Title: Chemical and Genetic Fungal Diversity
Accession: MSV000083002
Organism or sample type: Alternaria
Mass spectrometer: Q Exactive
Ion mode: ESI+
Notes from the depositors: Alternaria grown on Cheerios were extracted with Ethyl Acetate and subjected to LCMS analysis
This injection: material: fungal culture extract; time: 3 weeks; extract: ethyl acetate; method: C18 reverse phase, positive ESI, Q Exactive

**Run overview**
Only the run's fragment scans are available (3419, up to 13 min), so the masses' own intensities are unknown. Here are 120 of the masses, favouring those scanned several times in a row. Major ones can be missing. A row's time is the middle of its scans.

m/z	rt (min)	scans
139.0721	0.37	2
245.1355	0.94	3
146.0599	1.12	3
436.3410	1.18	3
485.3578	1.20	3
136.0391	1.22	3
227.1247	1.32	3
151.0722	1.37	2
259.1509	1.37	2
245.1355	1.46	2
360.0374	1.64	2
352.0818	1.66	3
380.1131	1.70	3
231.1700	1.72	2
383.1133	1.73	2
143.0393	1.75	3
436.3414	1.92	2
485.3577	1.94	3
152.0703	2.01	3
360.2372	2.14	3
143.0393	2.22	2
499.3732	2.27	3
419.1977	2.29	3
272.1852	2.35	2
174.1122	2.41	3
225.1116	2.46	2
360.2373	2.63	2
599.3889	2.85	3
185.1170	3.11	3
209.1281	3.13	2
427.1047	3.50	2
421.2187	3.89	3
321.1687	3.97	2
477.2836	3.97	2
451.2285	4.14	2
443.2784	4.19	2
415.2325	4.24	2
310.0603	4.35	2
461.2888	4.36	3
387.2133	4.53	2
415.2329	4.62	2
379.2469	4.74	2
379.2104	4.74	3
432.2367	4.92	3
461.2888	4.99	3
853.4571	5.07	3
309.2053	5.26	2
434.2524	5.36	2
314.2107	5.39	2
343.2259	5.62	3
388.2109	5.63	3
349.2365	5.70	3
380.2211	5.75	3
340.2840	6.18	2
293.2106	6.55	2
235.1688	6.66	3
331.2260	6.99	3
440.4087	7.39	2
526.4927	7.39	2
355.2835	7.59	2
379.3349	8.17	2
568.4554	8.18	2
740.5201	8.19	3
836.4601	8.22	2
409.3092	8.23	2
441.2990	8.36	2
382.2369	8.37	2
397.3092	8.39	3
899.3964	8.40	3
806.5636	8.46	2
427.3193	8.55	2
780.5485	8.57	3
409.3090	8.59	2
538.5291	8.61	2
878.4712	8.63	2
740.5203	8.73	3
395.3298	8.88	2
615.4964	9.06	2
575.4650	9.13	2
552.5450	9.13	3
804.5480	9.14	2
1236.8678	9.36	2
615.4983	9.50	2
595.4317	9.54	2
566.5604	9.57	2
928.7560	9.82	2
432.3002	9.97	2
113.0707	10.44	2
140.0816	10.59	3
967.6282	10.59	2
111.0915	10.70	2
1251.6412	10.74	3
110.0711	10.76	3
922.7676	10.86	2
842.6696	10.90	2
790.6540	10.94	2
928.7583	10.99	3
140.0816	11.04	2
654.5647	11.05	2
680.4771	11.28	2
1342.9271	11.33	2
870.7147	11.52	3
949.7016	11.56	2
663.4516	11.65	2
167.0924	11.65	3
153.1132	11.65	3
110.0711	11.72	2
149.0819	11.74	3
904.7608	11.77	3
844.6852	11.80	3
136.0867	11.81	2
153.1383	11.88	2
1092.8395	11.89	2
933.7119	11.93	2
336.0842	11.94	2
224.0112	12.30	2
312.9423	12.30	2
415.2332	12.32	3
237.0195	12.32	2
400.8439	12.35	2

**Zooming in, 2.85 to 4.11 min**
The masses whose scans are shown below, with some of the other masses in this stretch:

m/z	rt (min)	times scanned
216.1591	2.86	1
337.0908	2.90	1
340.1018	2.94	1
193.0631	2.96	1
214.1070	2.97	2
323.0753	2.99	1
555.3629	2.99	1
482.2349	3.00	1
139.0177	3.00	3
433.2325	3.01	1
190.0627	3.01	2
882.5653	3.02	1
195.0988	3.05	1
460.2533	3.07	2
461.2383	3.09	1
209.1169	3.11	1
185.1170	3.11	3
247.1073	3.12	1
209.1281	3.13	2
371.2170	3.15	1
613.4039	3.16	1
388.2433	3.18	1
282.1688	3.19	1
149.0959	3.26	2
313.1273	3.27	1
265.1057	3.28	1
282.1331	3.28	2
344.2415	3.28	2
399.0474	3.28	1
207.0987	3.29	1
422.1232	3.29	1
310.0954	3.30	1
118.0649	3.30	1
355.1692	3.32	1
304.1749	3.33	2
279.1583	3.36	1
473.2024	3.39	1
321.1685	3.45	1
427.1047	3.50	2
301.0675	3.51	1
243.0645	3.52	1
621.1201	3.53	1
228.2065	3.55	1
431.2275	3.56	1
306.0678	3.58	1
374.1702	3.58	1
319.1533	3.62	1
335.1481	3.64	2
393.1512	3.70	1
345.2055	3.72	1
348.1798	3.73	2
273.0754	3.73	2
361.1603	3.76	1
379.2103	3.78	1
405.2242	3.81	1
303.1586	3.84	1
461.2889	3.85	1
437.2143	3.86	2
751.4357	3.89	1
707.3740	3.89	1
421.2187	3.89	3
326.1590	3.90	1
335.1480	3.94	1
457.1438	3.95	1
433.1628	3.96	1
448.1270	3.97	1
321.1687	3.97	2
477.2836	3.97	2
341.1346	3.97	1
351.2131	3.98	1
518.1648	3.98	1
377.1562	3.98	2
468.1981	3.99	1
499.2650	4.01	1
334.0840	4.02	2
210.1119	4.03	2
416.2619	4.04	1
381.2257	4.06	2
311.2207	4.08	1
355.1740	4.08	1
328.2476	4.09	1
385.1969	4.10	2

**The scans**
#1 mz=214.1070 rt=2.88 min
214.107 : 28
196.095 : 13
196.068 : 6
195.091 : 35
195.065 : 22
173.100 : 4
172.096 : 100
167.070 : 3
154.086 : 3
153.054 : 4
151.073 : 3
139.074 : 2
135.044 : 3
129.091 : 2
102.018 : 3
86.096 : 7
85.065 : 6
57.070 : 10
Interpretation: Ion formula probably C10H16NO4+. Confidence 0.81.
Assigned peaks:
  214.107: C10H16NO4+ precursor
  172.096: C8H14NO3+ (loss of C2H2O)
  86.096: C5H12N+
  85.065: C5H9O+
  57.070: C4H9+

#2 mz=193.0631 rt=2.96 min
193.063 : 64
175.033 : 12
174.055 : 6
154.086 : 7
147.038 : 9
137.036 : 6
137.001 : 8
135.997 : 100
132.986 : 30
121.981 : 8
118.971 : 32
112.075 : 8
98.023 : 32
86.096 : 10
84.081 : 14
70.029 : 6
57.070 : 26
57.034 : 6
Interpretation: Small ions: 112.075 C6H10NO+, 86.096 C5H12N+, 84.081 C5H10N+, 70.029 C3H4NO+, 57.070 C4H9+, 57.034 C3H5O+. No formula scored well. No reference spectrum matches.

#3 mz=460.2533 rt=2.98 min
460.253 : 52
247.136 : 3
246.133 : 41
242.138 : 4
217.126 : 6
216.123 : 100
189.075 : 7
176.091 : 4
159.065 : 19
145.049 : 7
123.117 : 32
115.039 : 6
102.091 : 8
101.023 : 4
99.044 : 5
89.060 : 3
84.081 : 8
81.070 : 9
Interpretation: Ion formula probably C22H38NO9+. Confidence 0.87.
Assigned peaks:
  460.253: C22H38NO9+ precursor
  246.133: C11H20NO5+
  216.123: C10H18NO4+
  189.075: C8H13O5+
  176.091: C7H14NO4+
  159.065: C7H11O4+
  145.049: C6H9O4+
  123.117: C9H15+
  115.039: C5H7O3+
  102.091: C5H12NO+
  101.023: C4H5O3+
  99.044: C5H7O2+
  84.081: C5H10N+
  81.070: C6H9+

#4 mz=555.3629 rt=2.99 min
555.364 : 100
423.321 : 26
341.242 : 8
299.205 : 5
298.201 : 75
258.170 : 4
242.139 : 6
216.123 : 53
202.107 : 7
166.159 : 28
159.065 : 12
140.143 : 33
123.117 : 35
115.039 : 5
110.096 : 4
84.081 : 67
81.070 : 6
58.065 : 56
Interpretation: Ion C29H51N2O8+, likely [M+H]+ of C29H50N2O8; structure open. Confidence 0.90.
Assigned peaks:
  555.364: C29H51N2O8+ precursor
  423.321: C24H43N2O4+
  298.201: C16H28NO4+
  258.170: C13H24NO4+
  242.139: C12H20NO4+
  216.123: C10H18NO4+
  202.107: C9H16NO4+
  166.159: C11H20N+
  159.065: C7H11O4+
  140.143: C9H18N+
  123.117: C9H15+
  115.039: C5H7O3+
  110.096: C7H12N+
  84.081: C5H10N+
  81.070: C6H9+
  58.065: C3H8N+

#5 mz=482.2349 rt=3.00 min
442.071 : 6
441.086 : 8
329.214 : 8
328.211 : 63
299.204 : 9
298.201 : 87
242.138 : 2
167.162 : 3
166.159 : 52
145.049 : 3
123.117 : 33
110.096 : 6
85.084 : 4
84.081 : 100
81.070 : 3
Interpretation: Ion C22H37NNaO9+, likely [M+Na]+ of C22H37NO9; structure open. This ion alone may not settle the call. Confidence 0.81.
Assigned peaks:
  328.211: C17H30NO5+
  298.201: C16H28NO4+
  166.159: C11H20N+
  123.117: C9H15+
  110.096: C7H12N+
  84.081: C5H10N+

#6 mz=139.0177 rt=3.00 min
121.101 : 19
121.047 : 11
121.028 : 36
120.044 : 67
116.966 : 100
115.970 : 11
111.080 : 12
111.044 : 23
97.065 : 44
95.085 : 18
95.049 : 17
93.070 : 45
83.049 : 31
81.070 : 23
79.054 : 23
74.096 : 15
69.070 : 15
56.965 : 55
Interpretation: No formula scored well. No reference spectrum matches.

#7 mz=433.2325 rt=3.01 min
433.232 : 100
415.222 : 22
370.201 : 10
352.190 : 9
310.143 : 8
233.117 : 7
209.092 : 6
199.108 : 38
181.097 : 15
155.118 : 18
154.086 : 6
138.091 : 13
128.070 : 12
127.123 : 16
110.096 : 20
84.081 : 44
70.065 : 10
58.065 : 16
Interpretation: Losses from the precursor: H2O to 415.222. Candidate ion formulas, none certain: C23H33N2O6+, score 0.94. Top candidate: [M+H]+ of C23H32N2O6. Assuming C23H33N2O6+: assigned product ions: 415.222 C23H31N2O5+, 370.201 C22H28NO4+, 352.190 C22H26NO3+, 233.117 C14H17O3+, 209.092 C10H13N2O3+, 199.108 C9H15N2O3+, 181.097 C9H13N2O2+, 155.118 C8H15N2O+, 154.086 C8H12NO2+, 138.091 C8H12NO+, 128.070 C6H10NO2+, 127.123 C7H15N2+, 110.096 C7H12N+, 84.081 C5H10N+, 70.065 C4H8N+, 58.065 C3H8N+. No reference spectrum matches.

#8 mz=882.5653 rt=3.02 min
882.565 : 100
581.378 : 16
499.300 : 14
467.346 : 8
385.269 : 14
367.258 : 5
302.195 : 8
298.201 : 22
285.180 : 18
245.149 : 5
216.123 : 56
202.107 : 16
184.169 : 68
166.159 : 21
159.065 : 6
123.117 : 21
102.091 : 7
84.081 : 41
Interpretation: Small ions: 166.159 C11H20N+, 159.065 C7H11O4+, 123.117 C9H15+, 102.091 C5H12NO+, 84.081 C5H10N+. Often a marker: 84.081 (lysine or pipecolate immonium); isomers are possible. No formula scored well. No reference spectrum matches.

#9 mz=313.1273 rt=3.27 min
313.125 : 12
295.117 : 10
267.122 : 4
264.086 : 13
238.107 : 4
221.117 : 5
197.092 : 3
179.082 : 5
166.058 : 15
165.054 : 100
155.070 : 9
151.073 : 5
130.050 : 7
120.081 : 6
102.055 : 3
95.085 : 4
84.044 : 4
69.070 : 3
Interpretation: Ion C15H21O7+, likely [M+H]+ of C15H20O7; structure open. A better scan would help confirm this. Confidence 0.80.
Assigned peaks:
  313.125: C15H21O7+ precursor
  295.117: C15H19O6+ (loss of H2O)
  267.122: C14H19O5+ (loss of CH2O2)
  221.117: C13H17O3+ (loss of C2H4O4)
  165.054: C9H9O3+
  155.070: C8H11O3+

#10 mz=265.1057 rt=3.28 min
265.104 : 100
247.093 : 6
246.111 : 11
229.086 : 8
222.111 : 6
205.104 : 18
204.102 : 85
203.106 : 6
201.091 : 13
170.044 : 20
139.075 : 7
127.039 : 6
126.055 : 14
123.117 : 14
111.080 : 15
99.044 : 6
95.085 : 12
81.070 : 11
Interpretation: Losses from the precursor: CH2O2 + H2O to 201.091. Small ions: 127.039 C6H7O3+, 126.055 C6H8NO2+, 123.117 C9H15+, 111.080 C7H11O+, 99.044 C5H7O2+, 95.085 C7H11+, 81.070 C6H9+. No formula scored well. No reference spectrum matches.

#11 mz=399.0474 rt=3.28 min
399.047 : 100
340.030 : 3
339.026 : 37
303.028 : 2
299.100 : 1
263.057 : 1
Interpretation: Ion C15H18Cl2N2NaO5+, likely [M+Na]+ of C15H18Cl2N2O5; structure open. This ion alone may not settle the call. Confidence 0.75.
Assigned peaks:
  399.047: C15H18Cl2N2NaO5+ precursor
  339.026: C13H14Cl2N2NaO3+ (loss of C2H4O2)
  303.028: C12H13Cl2N2O3+ (loss of C3H5NaO2)

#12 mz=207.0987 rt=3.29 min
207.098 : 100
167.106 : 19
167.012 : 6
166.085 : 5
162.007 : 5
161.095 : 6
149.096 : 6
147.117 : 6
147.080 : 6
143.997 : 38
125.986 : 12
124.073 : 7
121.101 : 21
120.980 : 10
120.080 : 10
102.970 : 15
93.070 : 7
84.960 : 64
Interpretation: Small ions: 167.106 C10H15O2+, 121.101 C9H13+, 93.070 C7H9+. No formula scored well. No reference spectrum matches.

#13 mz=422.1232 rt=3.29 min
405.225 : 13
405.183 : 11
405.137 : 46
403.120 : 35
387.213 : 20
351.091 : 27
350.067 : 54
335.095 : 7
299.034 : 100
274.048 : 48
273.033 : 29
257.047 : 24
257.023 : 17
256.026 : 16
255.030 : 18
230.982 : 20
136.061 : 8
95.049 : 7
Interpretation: Small ions: 136.061 C5H6N5+, 95.049 C6H7O+. No formula scored well. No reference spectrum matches.

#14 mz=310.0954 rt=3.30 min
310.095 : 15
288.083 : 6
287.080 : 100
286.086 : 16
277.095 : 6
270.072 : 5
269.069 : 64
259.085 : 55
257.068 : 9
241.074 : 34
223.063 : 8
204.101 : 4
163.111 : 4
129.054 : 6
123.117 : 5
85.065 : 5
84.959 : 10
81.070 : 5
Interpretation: Small ions: 129.054 C6H9O3+, 81.070 C6H9+. No formula scored well. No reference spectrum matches.

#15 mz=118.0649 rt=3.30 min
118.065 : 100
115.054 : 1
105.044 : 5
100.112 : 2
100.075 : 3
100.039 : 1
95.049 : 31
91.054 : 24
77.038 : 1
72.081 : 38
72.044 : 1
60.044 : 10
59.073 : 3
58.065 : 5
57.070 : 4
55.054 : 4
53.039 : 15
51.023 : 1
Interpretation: Ion formula probably C8H8N+.

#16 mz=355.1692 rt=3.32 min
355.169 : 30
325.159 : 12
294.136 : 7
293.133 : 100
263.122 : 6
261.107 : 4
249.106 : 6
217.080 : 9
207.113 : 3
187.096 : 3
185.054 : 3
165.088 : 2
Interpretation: Ion formula probably C12H24N6NaO5+. Confidence 0.67.
Possible structures for C12H24N6O5 [M+Na]+ (probability):
  COCN(COC)c1nc(NCO)nc(N(COC)COC)n1: 0.20
  COCNc1nc(N(CO)COC)nc(N(COC)COC)n1: 0.15
  not listed: 0.65
Assigned peaks:
  355.169: C12H24N6NaO5+ precursor
  325.159: C11H22N6NaO4+ (loss of CH2O)
  293.133: C10H18N6NaO3+ (loss of C2H6O2)
  263.122: C9H16N6NaO2+ (loss of C3H8O3)
  249.106: C8H14N6NaO2+

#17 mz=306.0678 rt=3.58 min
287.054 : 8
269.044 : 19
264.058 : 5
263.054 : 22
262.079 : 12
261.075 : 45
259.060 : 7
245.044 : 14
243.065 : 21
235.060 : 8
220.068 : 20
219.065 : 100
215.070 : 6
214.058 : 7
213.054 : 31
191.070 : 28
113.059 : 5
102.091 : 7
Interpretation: Ion formula probably C15H13O7+. What was isolated is the M+1 isotope of that ion. Confidence 0.70.

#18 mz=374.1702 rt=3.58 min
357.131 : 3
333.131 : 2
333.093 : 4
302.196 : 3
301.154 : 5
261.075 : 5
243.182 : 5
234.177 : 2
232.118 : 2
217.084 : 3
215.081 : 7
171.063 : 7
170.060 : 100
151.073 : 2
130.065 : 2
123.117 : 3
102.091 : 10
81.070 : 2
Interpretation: Ion formula probably C19H24N3O5+. Confidence 0.77.
Assigned peaks:
  301.154: C17H21N2O3+ (loss of C2H3NO2)
  261.075: C14H13O5+
  215.081: C12H11N2O2+
  170.060: C11H8NO+
  102.091: C5H12NO+

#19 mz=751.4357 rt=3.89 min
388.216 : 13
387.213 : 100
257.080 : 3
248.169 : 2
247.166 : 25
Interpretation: Candidate ion formulas, none certain: C42H64NaO10+, score 0.10. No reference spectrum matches.

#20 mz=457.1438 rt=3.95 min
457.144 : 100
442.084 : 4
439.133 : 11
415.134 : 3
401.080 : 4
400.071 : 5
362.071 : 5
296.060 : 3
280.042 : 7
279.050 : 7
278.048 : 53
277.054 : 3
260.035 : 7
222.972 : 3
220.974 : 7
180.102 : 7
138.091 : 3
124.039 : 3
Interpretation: Losses from the precursor: H2O to 439.133. Small ions: 138.091 C8H12NO+, 124.039 C6H6NO2+. No formula scored well. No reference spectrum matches.

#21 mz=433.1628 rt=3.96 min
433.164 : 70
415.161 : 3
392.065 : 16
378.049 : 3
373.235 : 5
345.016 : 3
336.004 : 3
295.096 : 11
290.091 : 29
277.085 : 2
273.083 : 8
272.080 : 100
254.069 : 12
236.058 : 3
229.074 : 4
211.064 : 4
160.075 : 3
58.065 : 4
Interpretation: Candidate ion formulas, none certain: C18H29N2O8S+, score 0.44. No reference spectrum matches.

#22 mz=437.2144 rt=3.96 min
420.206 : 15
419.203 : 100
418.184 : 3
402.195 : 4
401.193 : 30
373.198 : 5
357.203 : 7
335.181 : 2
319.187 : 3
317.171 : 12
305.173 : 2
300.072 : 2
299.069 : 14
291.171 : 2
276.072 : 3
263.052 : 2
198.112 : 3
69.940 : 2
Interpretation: Losses from the precursor: H2O to 419.203, 2 H2O to 401.193. No formula scored well. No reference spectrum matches.

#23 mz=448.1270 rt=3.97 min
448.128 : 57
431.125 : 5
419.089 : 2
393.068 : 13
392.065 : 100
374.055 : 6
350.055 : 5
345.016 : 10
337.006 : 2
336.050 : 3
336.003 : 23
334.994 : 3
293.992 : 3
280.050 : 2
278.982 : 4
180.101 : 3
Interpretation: Reads as metal adduct ion. Confidence 0.50.

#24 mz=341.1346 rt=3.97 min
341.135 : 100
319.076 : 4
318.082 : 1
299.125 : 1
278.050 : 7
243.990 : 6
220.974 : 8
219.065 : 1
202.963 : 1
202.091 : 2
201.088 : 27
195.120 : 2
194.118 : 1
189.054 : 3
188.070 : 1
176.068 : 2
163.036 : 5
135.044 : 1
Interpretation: Ion C18H22NaO5+, likely [M+Na]+ of C18H22O5; structure open. This ion alone may not settle the call. Confidence 0.83.
Assigned peaks:
  341.135: C18H22NaO5+ precursor
  219.065: C12H11O4+
  201.088: C11H14NaO2+
  189.054: C11H9O3+
  163.036: C7H8NaO3+
  135.044: C8H7O2+

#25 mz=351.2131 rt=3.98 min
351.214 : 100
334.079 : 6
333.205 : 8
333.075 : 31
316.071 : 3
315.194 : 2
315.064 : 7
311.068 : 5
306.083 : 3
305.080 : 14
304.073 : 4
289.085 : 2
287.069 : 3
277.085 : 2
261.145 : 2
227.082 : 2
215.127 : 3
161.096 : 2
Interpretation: Ion C18H32NaO5+, likely [M+Na]+ of C18H32O5; structure open.

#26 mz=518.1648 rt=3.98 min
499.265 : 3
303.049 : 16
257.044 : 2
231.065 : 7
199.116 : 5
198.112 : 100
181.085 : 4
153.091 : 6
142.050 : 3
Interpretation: Ion formula probably C25H28NO11+. This ion alone may not settle the call. Confidence 0.64.
Assigned peaks:
  303.049: C15H11O7+
  231.065: C13H11O4+
  198.112: C10H16NO3+
  181.085: C10H13O3+
  153.091: C9H13O2+

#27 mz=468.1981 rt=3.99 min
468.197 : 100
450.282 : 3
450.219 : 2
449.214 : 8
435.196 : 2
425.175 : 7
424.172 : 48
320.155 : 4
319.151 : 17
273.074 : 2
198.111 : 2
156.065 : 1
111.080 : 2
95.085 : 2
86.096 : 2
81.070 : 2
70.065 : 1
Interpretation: Ion formula probably C24H31NNaO7+. Confidence 0.72.
Assigned peaks:
  468.197: C24H31NNaO7+ precursor
  424.172: C22H27NNaO6+ (loss of C2H4O)
  319.151: C16H24NaO5+
  198.111: C10H16NO3+
  81.070: C6H9+

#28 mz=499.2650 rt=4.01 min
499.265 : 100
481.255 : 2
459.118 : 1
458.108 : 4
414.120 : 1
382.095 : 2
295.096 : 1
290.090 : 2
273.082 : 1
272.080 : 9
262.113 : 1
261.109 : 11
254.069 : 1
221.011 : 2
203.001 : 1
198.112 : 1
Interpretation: Ion formula probably C27H40NaO7+. Confidence 0.68.
Assigned peaks:
  499.265: C27H40NaO7+ precursor
  481.255: C27H38NaO6+ (loss of H2O)
  261.109: C13H18NaO4+

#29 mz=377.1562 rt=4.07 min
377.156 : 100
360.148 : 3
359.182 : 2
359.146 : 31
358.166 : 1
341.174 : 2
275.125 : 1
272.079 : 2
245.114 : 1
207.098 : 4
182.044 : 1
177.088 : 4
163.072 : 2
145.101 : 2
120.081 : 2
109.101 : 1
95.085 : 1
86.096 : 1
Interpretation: Ion C18H26NaO7+, likely [M+Na]+ of C18H26O7; structure open. Confidence 0.80.
Assigned peaks:
  377.156: C18H26NaO7+ precursor
  359.146: C18H24NaO6+ (loss of H2O)
  275.125: C14H20NaO4+
  245.114: C13H18NaO3+
  207.098: C10H16NaO3+
  177.088: C9H14NaO2+
  163.072: C8H12NaO2+
  145.101: C11H13+

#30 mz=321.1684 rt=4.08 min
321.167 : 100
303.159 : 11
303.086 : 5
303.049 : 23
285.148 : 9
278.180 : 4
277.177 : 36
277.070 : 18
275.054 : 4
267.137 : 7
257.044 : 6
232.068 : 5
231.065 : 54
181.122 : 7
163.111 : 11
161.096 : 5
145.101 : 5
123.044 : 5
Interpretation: Losses from the precursor: H2O to 303.159, 2 H2O to 285.148, 3 H2O to 267.137. Small ions: 163.111 C11H15O+, 145.101 C11H13+, 123.044 C7H7O2+. No formula scored well. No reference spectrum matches.

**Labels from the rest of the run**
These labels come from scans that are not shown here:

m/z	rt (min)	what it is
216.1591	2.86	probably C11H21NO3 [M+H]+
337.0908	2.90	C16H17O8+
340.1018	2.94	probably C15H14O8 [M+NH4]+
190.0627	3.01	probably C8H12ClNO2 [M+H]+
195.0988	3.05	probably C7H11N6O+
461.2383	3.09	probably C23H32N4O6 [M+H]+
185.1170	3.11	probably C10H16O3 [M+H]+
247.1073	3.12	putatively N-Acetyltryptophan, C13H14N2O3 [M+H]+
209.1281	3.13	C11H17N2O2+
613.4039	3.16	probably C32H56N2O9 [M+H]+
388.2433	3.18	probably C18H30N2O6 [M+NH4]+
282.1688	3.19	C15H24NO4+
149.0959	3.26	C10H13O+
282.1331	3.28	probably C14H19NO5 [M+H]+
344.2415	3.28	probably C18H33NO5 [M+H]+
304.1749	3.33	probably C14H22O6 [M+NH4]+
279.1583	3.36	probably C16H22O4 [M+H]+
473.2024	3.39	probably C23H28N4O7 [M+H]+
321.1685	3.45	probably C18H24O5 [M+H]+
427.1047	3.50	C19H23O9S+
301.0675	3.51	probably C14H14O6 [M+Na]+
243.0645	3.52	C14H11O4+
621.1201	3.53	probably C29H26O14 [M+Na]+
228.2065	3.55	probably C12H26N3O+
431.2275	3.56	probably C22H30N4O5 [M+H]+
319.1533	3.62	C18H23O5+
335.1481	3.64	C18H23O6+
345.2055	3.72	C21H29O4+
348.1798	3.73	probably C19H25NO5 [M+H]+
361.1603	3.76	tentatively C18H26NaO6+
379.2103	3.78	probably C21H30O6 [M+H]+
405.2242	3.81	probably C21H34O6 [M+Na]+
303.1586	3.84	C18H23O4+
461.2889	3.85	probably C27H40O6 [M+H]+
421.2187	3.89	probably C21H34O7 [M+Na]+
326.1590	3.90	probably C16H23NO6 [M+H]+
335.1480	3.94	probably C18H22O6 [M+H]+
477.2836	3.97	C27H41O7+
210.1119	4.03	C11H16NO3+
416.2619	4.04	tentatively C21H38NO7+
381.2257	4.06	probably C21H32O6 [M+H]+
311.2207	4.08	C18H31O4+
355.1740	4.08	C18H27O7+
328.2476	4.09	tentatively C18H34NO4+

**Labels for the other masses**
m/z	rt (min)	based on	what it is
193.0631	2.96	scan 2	not assigned
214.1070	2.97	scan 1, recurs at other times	tentatively C10H16NO4+ (perhaps background, or a peak's tail)
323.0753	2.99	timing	probably [M+H]+ of the molecule that gives 340.1018 (C15H14O8)
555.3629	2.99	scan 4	probably C29H50N2O8 [M+H]+
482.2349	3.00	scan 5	probably C22H37NO9 [M+Na]+
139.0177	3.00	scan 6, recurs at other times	not assigned (perhaps background, or a peak's tail)
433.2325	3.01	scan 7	not assigned
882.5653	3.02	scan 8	not assigned
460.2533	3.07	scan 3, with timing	probably [M+H]+ of the molecule that gives 482.2349 (C22H37NO9)
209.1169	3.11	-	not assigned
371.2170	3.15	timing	probably [M+H]+ of the molecule that gives 388.2433 (C18H30N2O6)
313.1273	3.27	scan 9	probably C15H20O7 [M+H]+
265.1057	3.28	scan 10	not assigned
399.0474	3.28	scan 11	probably C15H18Cl2N2O5 [M+Na]+
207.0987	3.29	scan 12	not assigned
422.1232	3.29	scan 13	not assigned
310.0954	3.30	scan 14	not assigned
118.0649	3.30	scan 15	tentatively C8H8N+
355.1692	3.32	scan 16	tentatively C12H24N6NaO5+
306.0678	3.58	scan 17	perhaps an isotope peak of C15H13O7+
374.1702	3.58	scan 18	tentatively C19H24N3O5+
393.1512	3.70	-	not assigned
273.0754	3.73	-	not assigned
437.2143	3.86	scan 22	not assigned
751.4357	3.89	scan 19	not assigned
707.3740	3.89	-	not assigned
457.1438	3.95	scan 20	not assigned
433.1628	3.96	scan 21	not assigned
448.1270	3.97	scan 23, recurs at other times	probably a metal adduct ion (perhaps background, or a peak's tail)
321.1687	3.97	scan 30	not assigned
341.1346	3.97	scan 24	probably C18H22O5 [M+Na]+
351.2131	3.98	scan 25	probably C18H32O5 [M+Na]+
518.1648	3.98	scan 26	tentatively C25H28NO11+
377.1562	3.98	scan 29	probably C18H26O7 [M+Na]+
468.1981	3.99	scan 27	tentatively C24H31NNaO7+
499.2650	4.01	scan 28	tentatively C27H40NaO7+
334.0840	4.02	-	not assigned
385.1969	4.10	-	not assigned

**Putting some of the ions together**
- At 2.94 min, 2 masses probably come from one molecule, C15H14O8: 340.1018 [M+NH4]+ and 323.0753 [M+H]+.
- At 3.00 min, 2 masses probably come from one molecule, C22H37NO9: 482.2349 [M+Na]+ and 460.2533 [M+H]+.
- At 3.18 min, 2 masses probably come from one molecule, C18H30N2O6: 388.2433 [M+NH4]+ and 371.2170 [M+H]+.